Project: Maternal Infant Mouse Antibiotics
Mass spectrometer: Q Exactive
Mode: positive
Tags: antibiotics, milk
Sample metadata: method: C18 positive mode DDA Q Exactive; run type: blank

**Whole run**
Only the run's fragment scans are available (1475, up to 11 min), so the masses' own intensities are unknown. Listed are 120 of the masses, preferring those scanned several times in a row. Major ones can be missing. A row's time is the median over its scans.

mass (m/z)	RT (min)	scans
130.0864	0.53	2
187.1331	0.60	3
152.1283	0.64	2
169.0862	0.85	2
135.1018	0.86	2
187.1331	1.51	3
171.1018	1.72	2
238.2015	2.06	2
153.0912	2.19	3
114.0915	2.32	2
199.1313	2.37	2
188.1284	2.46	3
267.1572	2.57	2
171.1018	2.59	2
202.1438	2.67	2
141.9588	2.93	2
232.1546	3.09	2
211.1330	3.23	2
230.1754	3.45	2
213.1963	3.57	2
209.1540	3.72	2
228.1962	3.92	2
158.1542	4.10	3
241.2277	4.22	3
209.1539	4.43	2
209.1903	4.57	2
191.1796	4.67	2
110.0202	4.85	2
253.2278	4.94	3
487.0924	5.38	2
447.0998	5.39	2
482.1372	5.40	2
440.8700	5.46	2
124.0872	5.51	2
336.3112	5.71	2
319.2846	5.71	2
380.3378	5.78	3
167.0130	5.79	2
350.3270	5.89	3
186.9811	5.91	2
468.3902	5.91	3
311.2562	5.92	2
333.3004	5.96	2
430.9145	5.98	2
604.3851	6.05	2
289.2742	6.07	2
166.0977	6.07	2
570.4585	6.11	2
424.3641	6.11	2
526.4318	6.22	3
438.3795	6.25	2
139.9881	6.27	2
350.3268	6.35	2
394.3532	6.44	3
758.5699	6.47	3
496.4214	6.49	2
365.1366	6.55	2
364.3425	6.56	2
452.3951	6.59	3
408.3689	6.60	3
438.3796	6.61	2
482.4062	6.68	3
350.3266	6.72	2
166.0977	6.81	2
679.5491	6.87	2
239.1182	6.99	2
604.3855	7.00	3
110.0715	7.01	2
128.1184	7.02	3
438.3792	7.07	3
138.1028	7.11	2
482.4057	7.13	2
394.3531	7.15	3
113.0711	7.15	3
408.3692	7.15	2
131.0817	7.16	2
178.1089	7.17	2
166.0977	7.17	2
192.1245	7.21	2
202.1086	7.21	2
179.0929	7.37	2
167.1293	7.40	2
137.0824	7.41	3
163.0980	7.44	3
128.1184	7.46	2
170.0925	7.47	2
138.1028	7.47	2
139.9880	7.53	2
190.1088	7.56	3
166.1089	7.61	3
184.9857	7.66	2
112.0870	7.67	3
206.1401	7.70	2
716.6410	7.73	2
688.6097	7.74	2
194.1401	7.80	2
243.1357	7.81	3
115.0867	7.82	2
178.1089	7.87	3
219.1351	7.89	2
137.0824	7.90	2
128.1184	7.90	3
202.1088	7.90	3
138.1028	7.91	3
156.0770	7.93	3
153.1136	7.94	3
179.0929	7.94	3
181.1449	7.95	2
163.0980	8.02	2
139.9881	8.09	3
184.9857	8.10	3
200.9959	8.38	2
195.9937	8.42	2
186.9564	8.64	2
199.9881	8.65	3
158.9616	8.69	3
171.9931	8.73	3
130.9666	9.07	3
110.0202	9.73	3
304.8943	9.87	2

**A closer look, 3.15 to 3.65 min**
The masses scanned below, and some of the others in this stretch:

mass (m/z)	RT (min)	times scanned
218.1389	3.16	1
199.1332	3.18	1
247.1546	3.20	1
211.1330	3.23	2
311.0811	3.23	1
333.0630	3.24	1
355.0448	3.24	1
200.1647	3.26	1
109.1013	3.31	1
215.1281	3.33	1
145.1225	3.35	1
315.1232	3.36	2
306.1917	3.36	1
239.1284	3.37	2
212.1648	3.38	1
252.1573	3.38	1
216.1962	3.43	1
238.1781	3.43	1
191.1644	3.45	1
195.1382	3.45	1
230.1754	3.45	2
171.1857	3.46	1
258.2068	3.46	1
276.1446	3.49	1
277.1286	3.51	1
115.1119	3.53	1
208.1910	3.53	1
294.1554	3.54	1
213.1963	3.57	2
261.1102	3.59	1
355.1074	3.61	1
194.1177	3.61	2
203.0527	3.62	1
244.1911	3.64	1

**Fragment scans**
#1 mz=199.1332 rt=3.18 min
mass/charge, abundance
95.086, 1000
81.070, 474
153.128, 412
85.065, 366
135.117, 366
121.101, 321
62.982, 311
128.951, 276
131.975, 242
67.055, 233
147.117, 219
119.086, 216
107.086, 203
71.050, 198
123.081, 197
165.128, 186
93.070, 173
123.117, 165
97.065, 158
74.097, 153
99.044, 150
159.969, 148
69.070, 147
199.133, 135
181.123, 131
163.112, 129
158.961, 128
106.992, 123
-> The ion is C11H19O3+. Estimated probability 0.99.
Assigned peaks: 67.055 C5H7+; 69.070 C5H9+; 71.050 C4H7O+; 81.070 C6H9+; 85.065 C5H9O+; 93.070 C7H9+; 95.086 C7H11+; 97.065 C6H9O+; 99.044 C5H7O2+; 107.086 C8H11+ loss of C3H8O3; 119.086 C9H11+; 121.101 C9H13+ loss of C2H6O3; 123.081 C8H11O+ loss of C3H8O2; 123.117 C9H15+ loss of C2H4O3; 135.117 C10H15+ loss of CH2O2 + H2O; 153.128 C10H17O+ loss of CH2O2; 163.112 C11H15O+ loss of 2 H2O; 181.123 C11H17O2+ loss of H2O; 199.133 precursor

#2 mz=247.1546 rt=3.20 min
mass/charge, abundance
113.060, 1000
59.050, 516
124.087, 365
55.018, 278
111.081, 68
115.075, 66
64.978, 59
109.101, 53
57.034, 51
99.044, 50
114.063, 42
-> C12H23O5+; most likely C12H22O5 as [M+H]+. No structure assigned. Estimated probability 0.96.
Assigned peaks: 55.018 C3H3O+; 57.034 C3H5O+; 59.050 C3H7O+; 99.044 C5H7O2+; 109.101 C8H13+; 111.081 C7H11O+; 113.060 C6H9O2+; 115.075 C6H11O2+

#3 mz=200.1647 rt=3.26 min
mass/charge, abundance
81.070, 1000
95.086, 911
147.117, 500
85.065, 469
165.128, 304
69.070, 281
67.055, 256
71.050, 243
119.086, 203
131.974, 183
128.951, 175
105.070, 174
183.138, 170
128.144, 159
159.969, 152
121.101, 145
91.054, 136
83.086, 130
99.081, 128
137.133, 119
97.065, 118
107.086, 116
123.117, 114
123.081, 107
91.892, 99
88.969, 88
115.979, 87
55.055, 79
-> The ion is C11H22NO2+. Estimated probability 0.96.
Assigned peaks: 55.055 C4H7+; 67.055 C5H7+; 69.070 C5H9+; 71.050 C4H7O+; 81.070 C6H9+; 83.086 C6H11+; 85.065 C5H9O+; 91.054 C7H7+; 95.086 C7H11+; 97.065 C6H9O+; 99.081 C6H11O+; 105.070 C8H9+; 107.086 C8H11+; 119.086 C9H11+; 121.101 C9H13+; 123.081 C8H11O+; 123.117 C9H15+ loss of C2H7NO2; 137.133 C10H17+ loss of CH5NO2; 147.117 C11H15+ loss of 2 H2O + NH3; 165.128 C11H17O+ loss of H2O + NH3; 183.138 C11H19O2+ loss of NH3

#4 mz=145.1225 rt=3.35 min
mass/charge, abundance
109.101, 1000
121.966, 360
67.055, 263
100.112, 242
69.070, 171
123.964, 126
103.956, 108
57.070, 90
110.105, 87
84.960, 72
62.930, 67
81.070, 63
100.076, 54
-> C8H17O2+; most likely C8H16O2 as [M+H]+. No structure assigned. Estimated probability 0.88.
Assigned peaks: 57.070 C4H9+ loss of C4H8O2; 67.055 C5H7+; 69.070 C5H9+ loss of C3H8O2; 81.070 C6H9+; 109.101 C8H13+ loss of 2 H2O

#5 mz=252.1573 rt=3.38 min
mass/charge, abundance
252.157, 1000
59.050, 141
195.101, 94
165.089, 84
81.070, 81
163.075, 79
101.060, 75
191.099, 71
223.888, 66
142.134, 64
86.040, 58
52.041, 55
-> The ion is C12H23NNaO3+. This ion alone may not settle the call.

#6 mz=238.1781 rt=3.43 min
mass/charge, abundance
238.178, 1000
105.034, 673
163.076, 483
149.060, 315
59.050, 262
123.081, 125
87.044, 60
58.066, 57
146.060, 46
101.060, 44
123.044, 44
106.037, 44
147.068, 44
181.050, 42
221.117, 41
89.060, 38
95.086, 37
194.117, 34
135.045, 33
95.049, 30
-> The ion is C12H25NNaO2+. This ion alone may not settle the call.

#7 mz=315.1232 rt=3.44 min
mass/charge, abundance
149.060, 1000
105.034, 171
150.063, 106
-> [M+H]+ of C18H18O5, probably Diethylene glycol dibenzoate, O=C(OCCOCCOC(=O)c1ccccc1)c1ccccc1. Estimated probability 0.84.
Ranked candidates for C18H18O5 [M+H]+: Diethylene glycol dibenzoate, O=C(OCCOCCOC(=O)c1ccccc1)c1ccccc1, p=0.84; something else, p=0.16
Assigned peaks: 105.034 C7H5O+ benzoyl; 149.060 C9H9O2+ (*CCOC(=O)c1ccccc1)

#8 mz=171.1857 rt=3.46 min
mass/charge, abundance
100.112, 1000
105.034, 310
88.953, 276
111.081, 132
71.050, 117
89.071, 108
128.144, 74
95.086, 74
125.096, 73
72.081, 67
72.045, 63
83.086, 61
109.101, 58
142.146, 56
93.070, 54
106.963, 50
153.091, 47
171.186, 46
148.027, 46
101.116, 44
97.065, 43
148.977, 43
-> C10H23N2+; most likely C10H22N2 as [M+H]+. No structure assigned. A better scan would help confirm this. Estimated probability 0.80.
Assigned peaks: 72.081 C4H10N+ loss of C6H13N; 83.086 C6H11+ loss of C4H12N2; 93.070 C7H9+; 100.112 C6H14N+ loss of C4H9N; 128.144 C8H18N+ loss of C2H5N; 171.186 precursor

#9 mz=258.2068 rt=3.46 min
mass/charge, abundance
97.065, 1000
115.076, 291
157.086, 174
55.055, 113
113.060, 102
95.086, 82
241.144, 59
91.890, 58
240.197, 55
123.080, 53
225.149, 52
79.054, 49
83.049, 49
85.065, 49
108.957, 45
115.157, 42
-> The ion is C14H28NO3+. Estimated probability 0.99.
Assigned peaks: 55.055 C4H7+; 79.054 C6H7+; 83.049 C5H7O+; 85.065 C5H9O+; 95.086 C7H11+; 97.065 C6H9O+; 113.060 C6H9O2+; 115.076 C6H11O2+; 123.080 C8H11O+; 157.086 C8H13O3+; 240.197 C14H26NO2+ loss of H2O

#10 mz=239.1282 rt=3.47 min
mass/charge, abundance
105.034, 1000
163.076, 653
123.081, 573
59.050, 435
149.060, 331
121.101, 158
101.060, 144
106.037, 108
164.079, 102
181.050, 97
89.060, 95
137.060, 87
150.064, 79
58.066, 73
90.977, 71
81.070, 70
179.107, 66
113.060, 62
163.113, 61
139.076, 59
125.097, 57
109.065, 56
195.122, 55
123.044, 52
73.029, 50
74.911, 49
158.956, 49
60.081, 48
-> C13H19O4+; most likely C13H18O4 as [M+H]+. No structure assigned. Estimated probability 0.91.
Ranked candidates for C13H18O4 [M+H]+: 1-(2-hydroxypropoxy)propan-2-yl benzoate, CC(O)COCC(C)OC(=O)c1ccccc1, p=0.13; 2-(2-hydroxypropoxy)propyl benzoate, CC(O)COC(C)COC(=O)c1ccccc1, p=0.04; 1-(1-hydroxypropan-2-yloxy)propan-2-yl benzoate, CC(CO)OCC(C)OC(=O)c1ccccc1, p=0.03; something else, p=0.80
Assigned peaks: 59.050 C3H7O+; 73.029 C3H5O2+; 81.070 C6H9+; 89.060 C4H9O2+; 101.060 C5H9O2+; 105.034 C7H5O+; 109.065 C7H9O+; 113.060 C6H9O2+; 121.101 C9H13+; 123.044 C7H7O2+; 123.081 C8H11O+; 125.097 C8H13O+; 137.060 C8H9O2+; 139.076 C8H11O2+; 149.060 C9H9O2+ loss of C4H10O2; 163.076 C10H11O2+ loss of C3H8O2; 163.113 C11H15O+ loss of C2H4O3; 179.107 C11H15O2+ loss of C2H4O2; 181.050 C9H9O4+ loss of C4H10

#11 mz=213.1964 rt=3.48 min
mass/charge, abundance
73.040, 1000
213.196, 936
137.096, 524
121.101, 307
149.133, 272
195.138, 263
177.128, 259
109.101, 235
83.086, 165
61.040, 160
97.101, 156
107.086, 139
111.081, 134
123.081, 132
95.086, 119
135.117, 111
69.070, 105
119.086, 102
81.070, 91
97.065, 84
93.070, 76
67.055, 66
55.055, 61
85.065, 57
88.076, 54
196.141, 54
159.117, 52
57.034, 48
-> C12H25N2O+; most likely C12H24N2O as [M+H]+. No structure assigned. Estimated probability 0.83.
Assigned peaks: 55.055 C4H7+; 57.034 C3H5O+; 67.055 C5H7+; 69.070 C5H9+; 73.040 C2H5N2O+; 81.070 C6H9+; 83.086 C6H11+; 85.065 C5H9O+; 88.076 C4H10NO+; 93.070 C7H9+; 95.086 C7H11+; 97.065 C6H9O+; 97.101 C7H13+; 107.086 C8H11+; 109.101 C8H13+; 111.081 C7H11O+; 121.101 C9H13+; 135.117 C10H15+; 149.133 C11H17+; 213.196 precursor

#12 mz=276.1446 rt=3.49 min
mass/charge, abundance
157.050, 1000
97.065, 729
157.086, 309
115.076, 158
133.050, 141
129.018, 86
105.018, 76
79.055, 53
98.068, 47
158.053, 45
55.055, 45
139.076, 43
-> C12H22NO6+; most likely C12H18O6 as [M+NH4]+. No structure assigned. Estimated probability 0.73.
Assigned peaks: 55.055 C4H7+; 79.055 C6H7+; 97.065 C6H9O+; 105.018 C3H5O4+; 115.076 C6H11O2+; 129.018 C5H5O4+; 133.050 C5H9O4+; 139.076 C8H11O2+; 157.050 C7H9O4+; 157.086 C8H13O3+

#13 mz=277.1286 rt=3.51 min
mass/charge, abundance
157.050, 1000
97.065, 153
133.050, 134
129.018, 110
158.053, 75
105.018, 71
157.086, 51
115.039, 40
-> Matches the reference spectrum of Triethyl citrate. Formula C12H20O7, ion [M+H]+, structure CCOC(=O)CC(O)(CC(=O)OCC)C(=O)OCC.
Assigned peaks: 105.018 C3H5O4+; 115.039 C5H7O3+; 129.018 C5H5O4+; 133.050 C5H9O4+; 157.050 C7H9O4+

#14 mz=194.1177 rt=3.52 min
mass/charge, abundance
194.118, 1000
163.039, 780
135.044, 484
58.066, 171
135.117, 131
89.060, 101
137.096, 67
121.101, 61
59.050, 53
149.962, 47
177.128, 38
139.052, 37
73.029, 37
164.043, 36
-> C11H16NO2+; most likely C11H15NO2 as [M+H]+. No structure assigned. Estimated probability 0.74.
Assigned peaks: 58.066 C3H8N+; 59.050 C3H7O+; 73.029 C3H5O2+; 121.101 C9H13+ loss of C2H3NO2; 135.044 C8H7O2+ loss of C3H9N; 135.117 C10H15+ loss of CHNO2; 137.096 C9H13O+ loss of C2H3NO; 194.118 precursor

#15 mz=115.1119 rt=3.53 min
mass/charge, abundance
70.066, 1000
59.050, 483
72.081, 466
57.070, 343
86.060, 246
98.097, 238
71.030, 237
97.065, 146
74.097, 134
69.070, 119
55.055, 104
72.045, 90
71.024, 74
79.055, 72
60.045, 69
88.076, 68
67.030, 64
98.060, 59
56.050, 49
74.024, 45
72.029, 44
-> Neutral losses: C2H6O to 69.070, C4H8 to 59.050. Small ions: 74.097 C4H12N+, 72.081 C4H10N+, 70.066 C4H8N+, 69.070 C5H9+, 59.050 C3H7O+, 57.070 C4H9+, 55.055 C4H7+. Commonly read as 70.066 (proline immonium), though other structures fit.

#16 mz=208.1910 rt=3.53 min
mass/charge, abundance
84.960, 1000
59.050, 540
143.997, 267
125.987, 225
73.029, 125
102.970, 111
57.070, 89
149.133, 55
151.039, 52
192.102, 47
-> C10H26NO3+; most likely C10H22O3 as [M+NH4]+. No structure assigned. Some main peaks are unassigned, so the spectrum may be mixed.

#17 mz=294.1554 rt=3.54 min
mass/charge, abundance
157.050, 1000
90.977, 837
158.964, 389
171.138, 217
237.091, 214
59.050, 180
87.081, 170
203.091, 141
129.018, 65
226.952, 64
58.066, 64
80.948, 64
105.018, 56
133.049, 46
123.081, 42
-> Elutes with scan 13, and the two masses fit one molecule, C12H20O7, as [M+H]+ there and [M+NH4]+ here. [M+NH4]+ of C12H20O7, probably Triethyl citrate, CCOC(=O)CC(O)(CC(=O)OCC)C(=O)OCC. Estimated probability 0.86.
Ranked candidates for C12H20O7 [M+NH4]+: Triethyl citrate, CCOC(=O)CC(O)(CC(=O)OCC)C(=O)OCC, p=0.86; something else, p=0.14
Assigned peaks: 59.050 C3H7O+; 87.081 C5H11O+; 105.018 C3H5O4+; 123.081 C8H11O+; 129.018 C5H5O4+; 133.049 C5H9O4+; 157.050 C7H9O4+; 171.138 C10H19O2+; 203.091 C9H15O5+ loss of C3H9NO2

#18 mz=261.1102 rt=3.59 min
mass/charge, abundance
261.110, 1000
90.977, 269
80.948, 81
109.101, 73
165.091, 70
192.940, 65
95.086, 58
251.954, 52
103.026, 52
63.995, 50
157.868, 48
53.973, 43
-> The ion is C13H18NaO4+. This ion alone may not settle the call.

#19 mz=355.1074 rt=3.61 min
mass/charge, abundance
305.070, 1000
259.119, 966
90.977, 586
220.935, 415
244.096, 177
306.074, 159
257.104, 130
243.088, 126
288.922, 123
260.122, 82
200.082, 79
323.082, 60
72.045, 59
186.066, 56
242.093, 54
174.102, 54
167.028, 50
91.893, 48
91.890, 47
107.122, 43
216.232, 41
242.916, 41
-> C14H19N4O5S+; most likely C14H18N4O5S as [M+H]+. No structure assigned. A better scan would help confirm this. Estimated probability 0.89.
Assigned peaks: 72.045 C3H6NO+; 167.028 C7H7N2OS+; 174.102 C10H12N3+; 186.066 C10H8N3O+; 200.082 C11H10N3O+; 242.093 C13H12N3O2+; 243.088 C12H11N4O2+; 244.096 C12H12N4O2+•; 257.104 C13H13N4O2+; 259.119 C13H15N4O2+ loss of CH4O3S; 305.070 C13H13N4O3S+; 323.082 C13H15N4O4S+ loss of CH4O

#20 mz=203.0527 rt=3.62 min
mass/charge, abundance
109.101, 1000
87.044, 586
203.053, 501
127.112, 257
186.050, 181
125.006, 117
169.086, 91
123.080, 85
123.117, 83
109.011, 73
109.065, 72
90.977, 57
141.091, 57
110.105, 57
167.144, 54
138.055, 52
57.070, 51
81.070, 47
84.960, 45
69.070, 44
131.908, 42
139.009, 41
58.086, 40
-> The ion is C12H11OS+. A better scan would help confirm this. Some main peaks are unassigned, so the spectrum may be mixed.

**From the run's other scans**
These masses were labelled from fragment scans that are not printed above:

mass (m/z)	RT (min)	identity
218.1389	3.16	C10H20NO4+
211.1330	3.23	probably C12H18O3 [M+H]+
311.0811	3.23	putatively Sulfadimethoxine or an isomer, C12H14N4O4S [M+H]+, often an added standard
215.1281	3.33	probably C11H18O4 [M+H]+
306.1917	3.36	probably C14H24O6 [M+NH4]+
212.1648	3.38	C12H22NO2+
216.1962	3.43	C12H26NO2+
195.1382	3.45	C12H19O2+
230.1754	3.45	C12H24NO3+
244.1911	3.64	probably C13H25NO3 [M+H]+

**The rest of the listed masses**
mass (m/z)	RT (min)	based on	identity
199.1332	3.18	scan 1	C11H19O3+
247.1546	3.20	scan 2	probably C12H22O5 [M+H]+
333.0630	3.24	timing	probably [M+Na]+ of the molecule that gives 311.0811 (putatively Sulfadimethoxine or an isomer), often an added standard
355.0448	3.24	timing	probably [M+2Na-H]+ of the molecule that gives 311.0811 (putatively Sulfadimethoxine or an isomer), often an added standard
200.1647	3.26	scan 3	C11H22NO2+
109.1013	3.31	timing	probably [M+H-2H2O]+ of the molecule that gives 145.1225 (C8H16O2)
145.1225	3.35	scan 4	probably C8H16O2 [M+H]+
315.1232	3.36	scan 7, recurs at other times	likely Diethylene glycol dibenzoate, C18H18O5 [M+H]+, usually a lab contaminant (perhaps background, or a peak's tail)
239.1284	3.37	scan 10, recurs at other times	probably C13H18O4 [M+H]+ (perhaps background, or a peak's tail)
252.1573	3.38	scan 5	probably C12H23NNaO3+
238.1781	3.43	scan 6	probably C12H25NNaO2+
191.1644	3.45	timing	probably [M+H]+ of the molecule that gives 208.1910 (C10H22O3)
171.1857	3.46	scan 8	probably C10H22N2 [M+H]+
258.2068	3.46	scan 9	C14H28NO3+
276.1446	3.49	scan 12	probably C12H18O6 [M+NH4]+
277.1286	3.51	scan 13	putatively Triethyl citrate, C12H20O7 [M+H]+, usually a lab contaminant
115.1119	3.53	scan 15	unknown
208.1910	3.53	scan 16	probably C10H22O3 [M+NH4]+ (the spectrum may be mixed)
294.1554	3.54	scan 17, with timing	probably [M+NH4]+ of the molecule that gives 277.1286 (putatively Triethyl citrate), usually a lab contaminant
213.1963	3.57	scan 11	probably C12H24N2O [M+H]+
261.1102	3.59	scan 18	probably C13H18NaO4+
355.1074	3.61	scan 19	probably C14H18N4O5S [M+H]+
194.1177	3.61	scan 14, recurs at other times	probably C11H15NO2 [M+H]+ (perhaps background, or a peak's tail)
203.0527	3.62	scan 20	probably C12H11OS+ (the spectrum may be mixed)

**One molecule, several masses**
- At 3.23 min, 3 masses probably come from one molecule, putatively Sulfadimethoxine or an isomer (C12H14N4O4S), often an added standard: 311.0811 [M+H]+, 333.0630 [M+Na]+ and 355.0448 [M+2Na-H]+.
- At 3.35 min, 2 masses probably come from one molecule, C8H16O2: 145.1225 [M+H]+ and 109.1013 [M+H-2H2O]+.
- At 3.51 min, 2 masses probably come from one molecule, putatively Triethyl citrate (C12H20O7), usually a lab contaminant: 277.1286 [M+H]+ and 294.1554 [M+NH4]+.
- At 3.53 min, 2 masses probably come from one molecule, C10H22O3: 208.1910 [M+NH4]+ and 191.1644 [M+H]+.